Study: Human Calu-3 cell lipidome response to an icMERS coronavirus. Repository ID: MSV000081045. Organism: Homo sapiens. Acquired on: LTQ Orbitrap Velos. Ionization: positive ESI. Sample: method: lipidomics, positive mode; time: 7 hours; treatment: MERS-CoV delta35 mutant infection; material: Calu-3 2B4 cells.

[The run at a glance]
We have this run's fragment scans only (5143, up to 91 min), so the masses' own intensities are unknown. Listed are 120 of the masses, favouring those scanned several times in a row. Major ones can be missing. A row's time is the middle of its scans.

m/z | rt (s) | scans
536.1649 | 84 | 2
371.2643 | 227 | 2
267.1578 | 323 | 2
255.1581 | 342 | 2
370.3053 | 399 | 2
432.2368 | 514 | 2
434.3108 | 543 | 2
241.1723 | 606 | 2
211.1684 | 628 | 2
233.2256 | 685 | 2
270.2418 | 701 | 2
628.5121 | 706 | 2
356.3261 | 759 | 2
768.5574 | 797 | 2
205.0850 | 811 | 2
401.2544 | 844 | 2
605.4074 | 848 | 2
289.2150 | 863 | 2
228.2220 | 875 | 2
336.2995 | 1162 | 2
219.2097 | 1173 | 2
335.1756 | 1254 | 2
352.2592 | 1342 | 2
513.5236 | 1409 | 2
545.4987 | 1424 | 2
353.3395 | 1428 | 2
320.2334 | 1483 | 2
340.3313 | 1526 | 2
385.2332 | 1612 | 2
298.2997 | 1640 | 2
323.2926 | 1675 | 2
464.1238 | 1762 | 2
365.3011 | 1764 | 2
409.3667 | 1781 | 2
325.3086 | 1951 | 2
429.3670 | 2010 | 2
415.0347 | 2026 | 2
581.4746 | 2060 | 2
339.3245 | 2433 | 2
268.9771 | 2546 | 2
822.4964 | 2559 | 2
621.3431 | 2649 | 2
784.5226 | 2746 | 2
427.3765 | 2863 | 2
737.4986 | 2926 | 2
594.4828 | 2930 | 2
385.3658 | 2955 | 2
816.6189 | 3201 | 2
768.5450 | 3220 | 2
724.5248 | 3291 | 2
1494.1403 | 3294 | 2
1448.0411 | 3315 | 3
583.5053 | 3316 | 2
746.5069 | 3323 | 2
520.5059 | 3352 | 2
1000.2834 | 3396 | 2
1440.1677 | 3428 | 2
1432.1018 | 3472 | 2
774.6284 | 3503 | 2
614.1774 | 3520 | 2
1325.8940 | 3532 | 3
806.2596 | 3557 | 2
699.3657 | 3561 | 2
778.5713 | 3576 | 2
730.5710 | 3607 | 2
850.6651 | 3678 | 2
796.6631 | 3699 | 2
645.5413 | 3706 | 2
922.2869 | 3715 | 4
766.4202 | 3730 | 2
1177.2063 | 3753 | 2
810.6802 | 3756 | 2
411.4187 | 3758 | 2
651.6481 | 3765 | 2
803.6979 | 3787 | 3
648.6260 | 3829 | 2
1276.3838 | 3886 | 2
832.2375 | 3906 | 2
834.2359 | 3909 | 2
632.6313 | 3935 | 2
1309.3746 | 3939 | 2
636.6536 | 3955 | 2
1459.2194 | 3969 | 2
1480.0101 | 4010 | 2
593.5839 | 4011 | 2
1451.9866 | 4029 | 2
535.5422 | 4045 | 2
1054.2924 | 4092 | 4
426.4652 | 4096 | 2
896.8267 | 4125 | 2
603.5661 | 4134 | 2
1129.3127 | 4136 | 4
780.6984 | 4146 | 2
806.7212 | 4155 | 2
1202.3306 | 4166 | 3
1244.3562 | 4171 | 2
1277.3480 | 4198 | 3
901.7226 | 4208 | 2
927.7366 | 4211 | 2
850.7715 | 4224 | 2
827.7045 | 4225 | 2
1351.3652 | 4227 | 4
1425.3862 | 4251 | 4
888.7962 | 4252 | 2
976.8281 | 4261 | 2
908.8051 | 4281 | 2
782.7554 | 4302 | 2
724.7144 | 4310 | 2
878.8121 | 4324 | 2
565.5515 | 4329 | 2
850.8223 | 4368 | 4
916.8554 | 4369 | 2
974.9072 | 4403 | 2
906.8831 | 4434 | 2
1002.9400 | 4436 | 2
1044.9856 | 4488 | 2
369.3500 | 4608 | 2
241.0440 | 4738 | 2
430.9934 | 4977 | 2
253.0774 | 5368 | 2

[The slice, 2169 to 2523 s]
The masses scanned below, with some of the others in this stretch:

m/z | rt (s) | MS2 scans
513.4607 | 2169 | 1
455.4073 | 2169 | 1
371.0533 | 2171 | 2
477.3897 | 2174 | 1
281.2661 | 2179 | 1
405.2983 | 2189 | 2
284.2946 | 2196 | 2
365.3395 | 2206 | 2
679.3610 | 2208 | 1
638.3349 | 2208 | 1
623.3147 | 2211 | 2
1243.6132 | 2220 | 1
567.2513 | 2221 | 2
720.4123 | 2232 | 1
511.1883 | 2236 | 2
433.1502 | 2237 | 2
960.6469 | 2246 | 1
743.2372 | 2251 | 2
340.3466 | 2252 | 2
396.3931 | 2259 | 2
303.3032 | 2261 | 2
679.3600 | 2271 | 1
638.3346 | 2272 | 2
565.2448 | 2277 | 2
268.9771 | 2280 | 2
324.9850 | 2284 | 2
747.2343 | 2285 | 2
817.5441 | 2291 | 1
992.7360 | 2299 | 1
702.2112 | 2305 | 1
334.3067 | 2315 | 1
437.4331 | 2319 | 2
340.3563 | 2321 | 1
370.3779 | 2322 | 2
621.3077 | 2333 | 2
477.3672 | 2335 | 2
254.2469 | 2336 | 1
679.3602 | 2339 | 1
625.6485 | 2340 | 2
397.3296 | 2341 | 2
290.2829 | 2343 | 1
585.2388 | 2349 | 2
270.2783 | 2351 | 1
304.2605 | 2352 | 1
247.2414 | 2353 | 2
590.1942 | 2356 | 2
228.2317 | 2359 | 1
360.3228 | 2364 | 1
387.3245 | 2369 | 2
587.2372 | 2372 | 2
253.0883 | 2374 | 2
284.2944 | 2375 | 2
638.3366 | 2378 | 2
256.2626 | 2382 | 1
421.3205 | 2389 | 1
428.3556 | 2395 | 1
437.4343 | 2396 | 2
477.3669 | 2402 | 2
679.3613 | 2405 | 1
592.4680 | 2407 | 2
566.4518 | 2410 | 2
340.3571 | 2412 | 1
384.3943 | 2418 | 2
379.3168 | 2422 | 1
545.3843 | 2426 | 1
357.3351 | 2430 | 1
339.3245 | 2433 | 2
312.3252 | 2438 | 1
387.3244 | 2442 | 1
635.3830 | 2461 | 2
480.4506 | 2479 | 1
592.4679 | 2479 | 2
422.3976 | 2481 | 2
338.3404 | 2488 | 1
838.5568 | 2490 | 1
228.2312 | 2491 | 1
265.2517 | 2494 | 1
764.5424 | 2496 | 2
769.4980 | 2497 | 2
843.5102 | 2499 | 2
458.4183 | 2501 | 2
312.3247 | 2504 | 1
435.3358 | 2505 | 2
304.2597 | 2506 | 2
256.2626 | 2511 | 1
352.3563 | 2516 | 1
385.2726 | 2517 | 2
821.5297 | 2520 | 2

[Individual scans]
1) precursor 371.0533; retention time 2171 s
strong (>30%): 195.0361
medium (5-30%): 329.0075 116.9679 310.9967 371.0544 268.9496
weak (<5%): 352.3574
Reads as metal adduct ion.

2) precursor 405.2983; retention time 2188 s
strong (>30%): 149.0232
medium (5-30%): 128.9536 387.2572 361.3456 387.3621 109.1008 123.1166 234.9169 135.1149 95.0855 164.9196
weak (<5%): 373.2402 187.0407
Tentative composition C25H41O4+. Class: Benzene and substituted derivatives. This scan alone may not settle the call.

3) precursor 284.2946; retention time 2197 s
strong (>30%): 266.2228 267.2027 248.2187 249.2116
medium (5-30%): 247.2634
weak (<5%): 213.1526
Tentative composition C18H38NO+. This scan alone may not settle the call. Much of the strong signal is not assigned to this ion.

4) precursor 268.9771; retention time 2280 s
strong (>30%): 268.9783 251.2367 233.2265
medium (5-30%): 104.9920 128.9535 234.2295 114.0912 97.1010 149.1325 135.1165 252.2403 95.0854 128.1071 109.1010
No formula scored well. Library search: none.

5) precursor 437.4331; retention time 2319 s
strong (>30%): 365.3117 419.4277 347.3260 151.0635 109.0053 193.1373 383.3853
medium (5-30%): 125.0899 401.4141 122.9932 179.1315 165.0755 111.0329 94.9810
Precursor loses 2 H2O to 401.4141. Tentative composition C29H57O2+. This scan alone may not settle the call. Much of the strong signal is not assigned to this ion.

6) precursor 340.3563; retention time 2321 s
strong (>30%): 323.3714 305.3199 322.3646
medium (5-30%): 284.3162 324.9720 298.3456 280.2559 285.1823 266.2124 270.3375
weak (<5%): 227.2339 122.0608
Precursor loses H2O + NH3 to 305.3199. Tentative composition C22H46NO+. This scan alone may not settle the call.

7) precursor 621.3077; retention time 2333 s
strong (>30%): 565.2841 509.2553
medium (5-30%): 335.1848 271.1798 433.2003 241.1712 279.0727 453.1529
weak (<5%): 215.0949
Likely formula C33H50O7P2 ([M+H]+, ion C33H51O7P2+). Class: Benzene and substituted derivatives. This scan alone may not settle the call.
Chance of each structure for C33H50O7P2 [M+H]+: CC(C)(C)c1ccc(OP2OCC3(CO2)COP(=O)(Oc2ccc(C(C)(C)C)cc2C(C)(C)C)OC3)c(C(C)(C)C)c1, p=29% | CC(C)(C)c1ccc(OP2(=O)OCC3(CO2)COP(=O)(c2ccc(C(C)(C)C)cc2C(C)(C)C)OC3)c(C(C)(C)C)c1 (in silico), p=3% | not listed, p=68%

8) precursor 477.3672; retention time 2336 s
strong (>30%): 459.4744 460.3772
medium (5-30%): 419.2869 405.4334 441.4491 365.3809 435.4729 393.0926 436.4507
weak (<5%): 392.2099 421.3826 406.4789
Tentative composition C28H49N2O4+. This scan alone may not settle the call.

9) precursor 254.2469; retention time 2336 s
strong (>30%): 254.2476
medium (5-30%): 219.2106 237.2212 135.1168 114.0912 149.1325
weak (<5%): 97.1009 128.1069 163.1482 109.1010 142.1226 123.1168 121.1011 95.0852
Precursor loses NH3 to 237.2212, H2O + NH3 to 219.2106. A weak lead: FA 16:1 amide, C16H31NO, [M+H]+.

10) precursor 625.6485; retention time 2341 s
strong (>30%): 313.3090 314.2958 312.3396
Tentative composition C40H83N2O2+. What was isolated is the M+2 isotope of that ion.

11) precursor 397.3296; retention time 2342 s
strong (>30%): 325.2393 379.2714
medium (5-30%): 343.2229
The ion is C24H45O4+. This scan alone may not settle the call.

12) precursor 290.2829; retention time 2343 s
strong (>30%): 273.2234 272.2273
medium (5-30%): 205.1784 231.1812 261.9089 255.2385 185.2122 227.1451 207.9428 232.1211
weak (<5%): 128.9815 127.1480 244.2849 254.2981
Tentative composition C20H36N+. Much of the strong signal is not assigned to this ion.

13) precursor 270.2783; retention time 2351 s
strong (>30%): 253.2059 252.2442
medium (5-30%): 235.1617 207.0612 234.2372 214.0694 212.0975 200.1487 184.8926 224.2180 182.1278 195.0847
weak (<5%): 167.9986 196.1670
Tentative composition C17H36NO+. This scan alone may not settle the call. Much of the strong signal is not assigned to this ion.

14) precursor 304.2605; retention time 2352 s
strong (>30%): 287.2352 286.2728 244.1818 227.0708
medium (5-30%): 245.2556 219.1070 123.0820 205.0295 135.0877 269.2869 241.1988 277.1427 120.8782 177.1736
Precursor loses NH3 to 287.2352. Tentative composition C18H35NNaO+. This ion alone may not settle the call. Much of the strong signal is not assigned to this ion.

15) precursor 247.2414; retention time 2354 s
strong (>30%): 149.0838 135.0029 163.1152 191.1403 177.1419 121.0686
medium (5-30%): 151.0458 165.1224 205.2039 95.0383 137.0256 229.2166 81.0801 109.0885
The ion is C18H31+. This scan alone may not settle the call. Much of the strong signal is not assigned to this ion.

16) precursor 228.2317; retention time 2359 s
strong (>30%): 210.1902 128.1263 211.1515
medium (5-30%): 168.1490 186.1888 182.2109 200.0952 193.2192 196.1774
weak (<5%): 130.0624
Tentative composition C14H30NO+. This scan alone may not settle the call. Much of the strong signal is not assigned to this ion.

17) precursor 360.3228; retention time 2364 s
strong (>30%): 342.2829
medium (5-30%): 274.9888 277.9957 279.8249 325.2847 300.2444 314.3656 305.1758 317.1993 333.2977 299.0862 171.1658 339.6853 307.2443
The ion is C22H43NNaO+. This ion alone may not settle the call.

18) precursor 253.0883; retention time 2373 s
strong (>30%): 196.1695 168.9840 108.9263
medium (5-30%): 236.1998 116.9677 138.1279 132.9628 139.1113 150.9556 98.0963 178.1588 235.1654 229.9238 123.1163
Fragments with one fitting formula: 123.1163 C9H15+. No formula scored well. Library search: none.

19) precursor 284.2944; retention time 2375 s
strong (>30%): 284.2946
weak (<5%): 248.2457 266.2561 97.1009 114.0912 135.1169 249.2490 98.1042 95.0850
Tentative composition C18H38NO+.

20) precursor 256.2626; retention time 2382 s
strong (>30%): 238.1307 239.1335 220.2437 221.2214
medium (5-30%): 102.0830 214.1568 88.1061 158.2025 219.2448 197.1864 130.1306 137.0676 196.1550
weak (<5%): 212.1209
Tentative composition C16H34NO+. Much of the strong signal is not assigned to this ion.

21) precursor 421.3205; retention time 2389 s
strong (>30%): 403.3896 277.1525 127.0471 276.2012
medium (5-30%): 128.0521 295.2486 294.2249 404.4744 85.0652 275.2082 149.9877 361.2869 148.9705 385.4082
Fragments with one fitting formula: 85.0652 C5H9O+. No formula scored well. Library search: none.

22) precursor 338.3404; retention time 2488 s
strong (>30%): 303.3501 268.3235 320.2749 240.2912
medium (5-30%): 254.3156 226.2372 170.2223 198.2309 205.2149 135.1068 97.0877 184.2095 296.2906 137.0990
Tentative composition C22H44NO+. This scan alone may not settle the call. Much of the strong signal is not assigned to this ion.

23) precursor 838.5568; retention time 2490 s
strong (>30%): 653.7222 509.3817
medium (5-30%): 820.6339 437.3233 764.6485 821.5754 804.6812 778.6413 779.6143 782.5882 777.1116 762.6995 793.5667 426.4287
Tentative composition C46H81NO10P+. This scan alone may not settle the call. Much of the strong signal is not assigned to this ion.

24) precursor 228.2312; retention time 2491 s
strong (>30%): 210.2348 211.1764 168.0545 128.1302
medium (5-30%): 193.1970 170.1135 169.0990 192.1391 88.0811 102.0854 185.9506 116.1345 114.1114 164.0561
Tentative composition C14H30NO+. Much of the strong signal is not assigned to this ion.

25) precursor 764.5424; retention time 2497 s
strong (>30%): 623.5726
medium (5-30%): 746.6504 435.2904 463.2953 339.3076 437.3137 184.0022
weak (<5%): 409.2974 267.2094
Tentative composition C40H79NO10P+. This scan alone may not settle the call.

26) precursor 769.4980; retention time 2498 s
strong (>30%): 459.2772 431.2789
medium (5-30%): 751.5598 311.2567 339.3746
Tentative composition C40H75NaO10P+. This ion alone may not settle the call. Much of the strong signal is not assigned to this ion.

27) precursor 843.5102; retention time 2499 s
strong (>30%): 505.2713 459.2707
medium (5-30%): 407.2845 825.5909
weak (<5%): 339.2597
Tentative composition C46H77NaO10P+.

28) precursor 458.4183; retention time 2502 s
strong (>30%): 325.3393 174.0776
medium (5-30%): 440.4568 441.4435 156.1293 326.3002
The ion is C27H56NO4+. This scan alone may not settle the call. Much of the strong signal is not assigned to this ion.

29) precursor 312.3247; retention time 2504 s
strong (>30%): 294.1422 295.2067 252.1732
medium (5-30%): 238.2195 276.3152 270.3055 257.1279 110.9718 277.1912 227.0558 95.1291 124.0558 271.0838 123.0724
The ion is C20H42NO+. This scan alone may not settle the call. Much of the strong signal is not assigned to this ion.

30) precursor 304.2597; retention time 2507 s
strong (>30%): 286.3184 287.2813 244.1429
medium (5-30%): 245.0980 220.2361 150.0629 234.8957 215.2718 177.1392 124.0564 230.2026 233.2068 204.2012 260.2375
The ion is C18H35NNaO+. This ion alone may not settle the call. Much of the strong signal is not assigned to this ion.

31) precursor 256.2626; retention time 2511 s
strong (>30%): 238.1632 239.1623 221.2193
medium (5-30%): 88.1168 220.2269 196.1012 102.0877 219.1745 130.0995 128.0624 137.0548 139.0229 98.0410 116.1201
The ion is C16H34NO+. This scan alone may not settle the call. Much of the strong signal is not assigned to this ion.

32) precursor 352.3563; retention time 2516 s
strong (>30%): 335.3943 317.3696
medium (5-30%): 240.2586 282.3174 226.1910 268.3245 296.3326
The ion is C23H46NO+. This scan alone may not settle the call. Much of the strong signal is not assigned to this ion.

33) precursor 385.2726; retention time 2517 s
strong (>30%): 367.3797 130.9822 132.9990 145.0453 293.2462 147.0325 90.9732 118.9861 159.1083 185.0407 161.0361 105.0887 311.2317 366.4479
The ion is C25H37O3+. This scan alone may not settle the call. Much of the strong signal is not assigned to this ion.

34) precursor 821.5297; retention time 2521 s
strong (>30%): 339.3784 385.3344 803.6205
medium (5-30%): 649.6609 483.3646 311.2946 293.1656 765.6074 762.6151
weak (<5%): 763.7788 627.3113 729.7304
Tentative composition C46H78O10P+. This scan alone may not settle the call. Much of the strong signal is not assigned to this ion.

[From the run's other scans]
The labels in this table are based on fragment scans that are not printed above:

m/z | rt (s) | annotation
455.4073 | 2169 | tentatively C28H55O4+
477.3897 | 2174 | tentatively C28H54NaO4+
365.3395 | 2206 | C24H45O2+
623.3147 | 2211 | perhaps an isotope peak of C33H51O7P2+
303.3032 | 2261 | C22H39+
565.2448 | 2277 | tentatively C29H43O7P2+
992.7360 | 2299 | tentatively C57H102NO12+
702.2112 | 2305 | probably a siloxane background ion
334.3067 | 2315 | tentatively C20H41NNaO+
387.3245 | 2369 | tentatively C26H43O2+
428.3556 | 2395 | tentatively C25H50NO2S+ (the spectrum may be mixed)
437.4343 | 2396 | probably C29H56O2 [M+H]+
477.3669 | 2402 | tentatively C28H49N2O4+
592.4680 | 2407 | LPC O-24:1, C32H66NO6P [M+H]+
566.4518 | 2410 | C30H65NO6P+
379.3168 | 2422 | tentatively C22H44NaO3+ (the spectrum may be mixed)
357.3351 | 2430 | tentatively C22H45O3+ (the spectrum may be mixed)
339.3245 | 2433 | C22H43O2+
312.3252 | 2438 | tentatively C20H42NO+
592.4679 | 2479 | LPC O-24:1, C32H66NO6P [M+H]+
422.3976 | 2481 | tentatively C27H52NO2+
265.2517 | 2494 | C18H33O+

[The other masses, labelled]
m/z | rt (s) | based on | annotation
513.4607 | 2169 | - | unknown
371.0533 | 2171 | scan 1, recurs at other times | probably a metal adduct ion (perhaps background, or a peak's tail)
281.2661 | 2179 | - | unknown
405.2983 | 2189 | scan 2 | tentatively C25H41O4+
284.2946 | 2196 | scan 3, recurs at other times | tentatively C18H38NO+ (the spectrum may be mixed) (perhaps background, or a peak's tail)
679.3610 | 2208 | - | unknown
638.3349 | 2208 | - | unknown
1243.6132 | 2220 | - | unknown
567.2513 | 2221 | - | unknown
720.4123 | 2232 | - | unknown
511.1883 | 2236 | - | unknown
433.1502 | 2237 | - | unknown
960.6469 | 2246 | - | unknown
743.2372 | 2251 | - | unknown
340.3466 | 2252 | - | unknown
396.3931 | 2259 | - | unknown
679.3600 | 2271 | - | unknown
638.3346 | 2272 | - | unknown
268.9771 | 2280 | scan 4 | unknown
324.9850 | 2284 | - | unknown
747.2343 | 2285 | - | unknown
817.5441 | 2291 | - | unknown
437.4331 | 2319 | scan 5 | tentatively C29H57O2+ (the spectrum may be mixed)
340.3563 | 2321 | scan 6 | tentatively C22H46NO+
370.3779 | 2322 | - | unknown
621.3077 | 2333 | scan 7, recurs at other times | probably C33H50O7P2 [M+H]+ (perhaps background, or a peak's tail)
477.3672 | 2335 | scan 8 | tentatively C28H49N2O4+
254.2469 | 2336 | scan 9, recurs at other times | tentatively FA 16:1 amide, C16H31NO [M+H]+ (perhaps background, or a peak's tail)
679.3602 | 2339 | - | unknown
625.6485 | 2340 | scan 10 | perhaps an isotope peak of C40H83N2O2+
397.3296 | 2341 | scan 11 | probably C24H45O4+
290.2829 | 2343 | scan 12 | tentatively C20H36N+ (the spectrum may be mixed)
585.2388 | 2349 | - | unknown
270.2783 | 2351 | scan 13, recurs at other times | tentatively C17H36NO+ (the spectrum may be mixed) (perhaps background, or a peak's tail)
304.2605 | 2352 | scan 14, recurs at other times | tentatively C18H35NNaO+ (the spectrum may be mixed) (perhaps background, or a peak's tail)
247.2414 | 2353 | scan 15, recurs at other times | probably C18H31+ (the spectrum may be mixed) (perhaps background, or a peak's tail)
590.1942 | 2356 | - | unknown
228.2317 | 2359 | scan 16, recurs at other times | tentatively C14H30NO+ (the spectrum may be mixed) (perhaps background, or a peak's tail)
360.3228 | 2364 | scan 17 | probably C22H43NNaO+
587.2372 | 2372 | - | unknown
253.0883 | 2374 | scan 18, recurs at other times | unknown (perhaps background, or a peak's tail)
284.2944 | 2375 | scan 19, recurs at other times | tentatively C18H38NO+ (perhaps background, or a peak's tail)
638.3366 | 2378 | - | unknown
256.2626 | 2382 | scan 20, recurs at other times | tentatively C16H34NO+ (the spectrum may be mixed) (perhaps background, or a peak's tail)
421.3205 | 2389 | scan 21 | unknown
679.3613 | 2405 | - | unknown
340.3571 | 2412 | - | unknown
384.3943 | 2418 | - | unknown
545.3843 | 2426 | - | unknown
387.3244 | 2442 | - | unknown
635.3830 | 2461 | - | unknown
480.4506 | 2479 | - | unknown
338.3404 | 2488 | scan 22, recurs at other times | tentatively C22H44NO+ (the spectrum may be mixed) (perhaps background, or a peak's tail)
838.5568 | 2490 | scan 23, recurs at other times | tentatively C46H81NO10P+ (the spectrum may be mixed) (perhaps background, or a peak's tail)
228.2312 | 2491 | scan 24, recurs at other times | tentatively C14H30NO+ (the spectrum may be mixed) (perhaps background, or a peak's tail)
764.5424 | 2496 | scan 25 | tentatively C40H79NO10P+
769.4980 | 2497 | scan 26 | tentatively C40H75NaO10P+ (the spectrum may be mixed)
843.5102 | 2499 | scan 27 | tentatively C46H77NaO10P+
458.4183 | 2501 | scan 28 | probably C27H56NO4+ (the spectrum may be mixed)
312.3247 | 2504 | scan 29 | probably C20H42NO+ (the spectrum may be mixed)
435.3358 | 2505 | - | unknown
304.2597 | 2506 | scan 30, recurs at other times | probably C18H35NNaO+ (the spectrum may be mixed) (perhaps background, or a peak's tail)
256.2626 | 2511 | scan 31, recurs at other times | probably C16H34NO+ (the spectrum may be mixed) (perhaps background, or a peak's tail)
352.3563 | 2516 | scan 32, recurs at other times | probably C23H46NO+ (the spectrum may be mixed) (perhaps background, or a peak's tail)
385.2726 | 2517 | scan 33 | probably C25H37O3+ (the spectrum may be mixed)
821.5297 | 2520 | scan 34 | tentatively C46H78O10P+ (the spectrum may be mixed)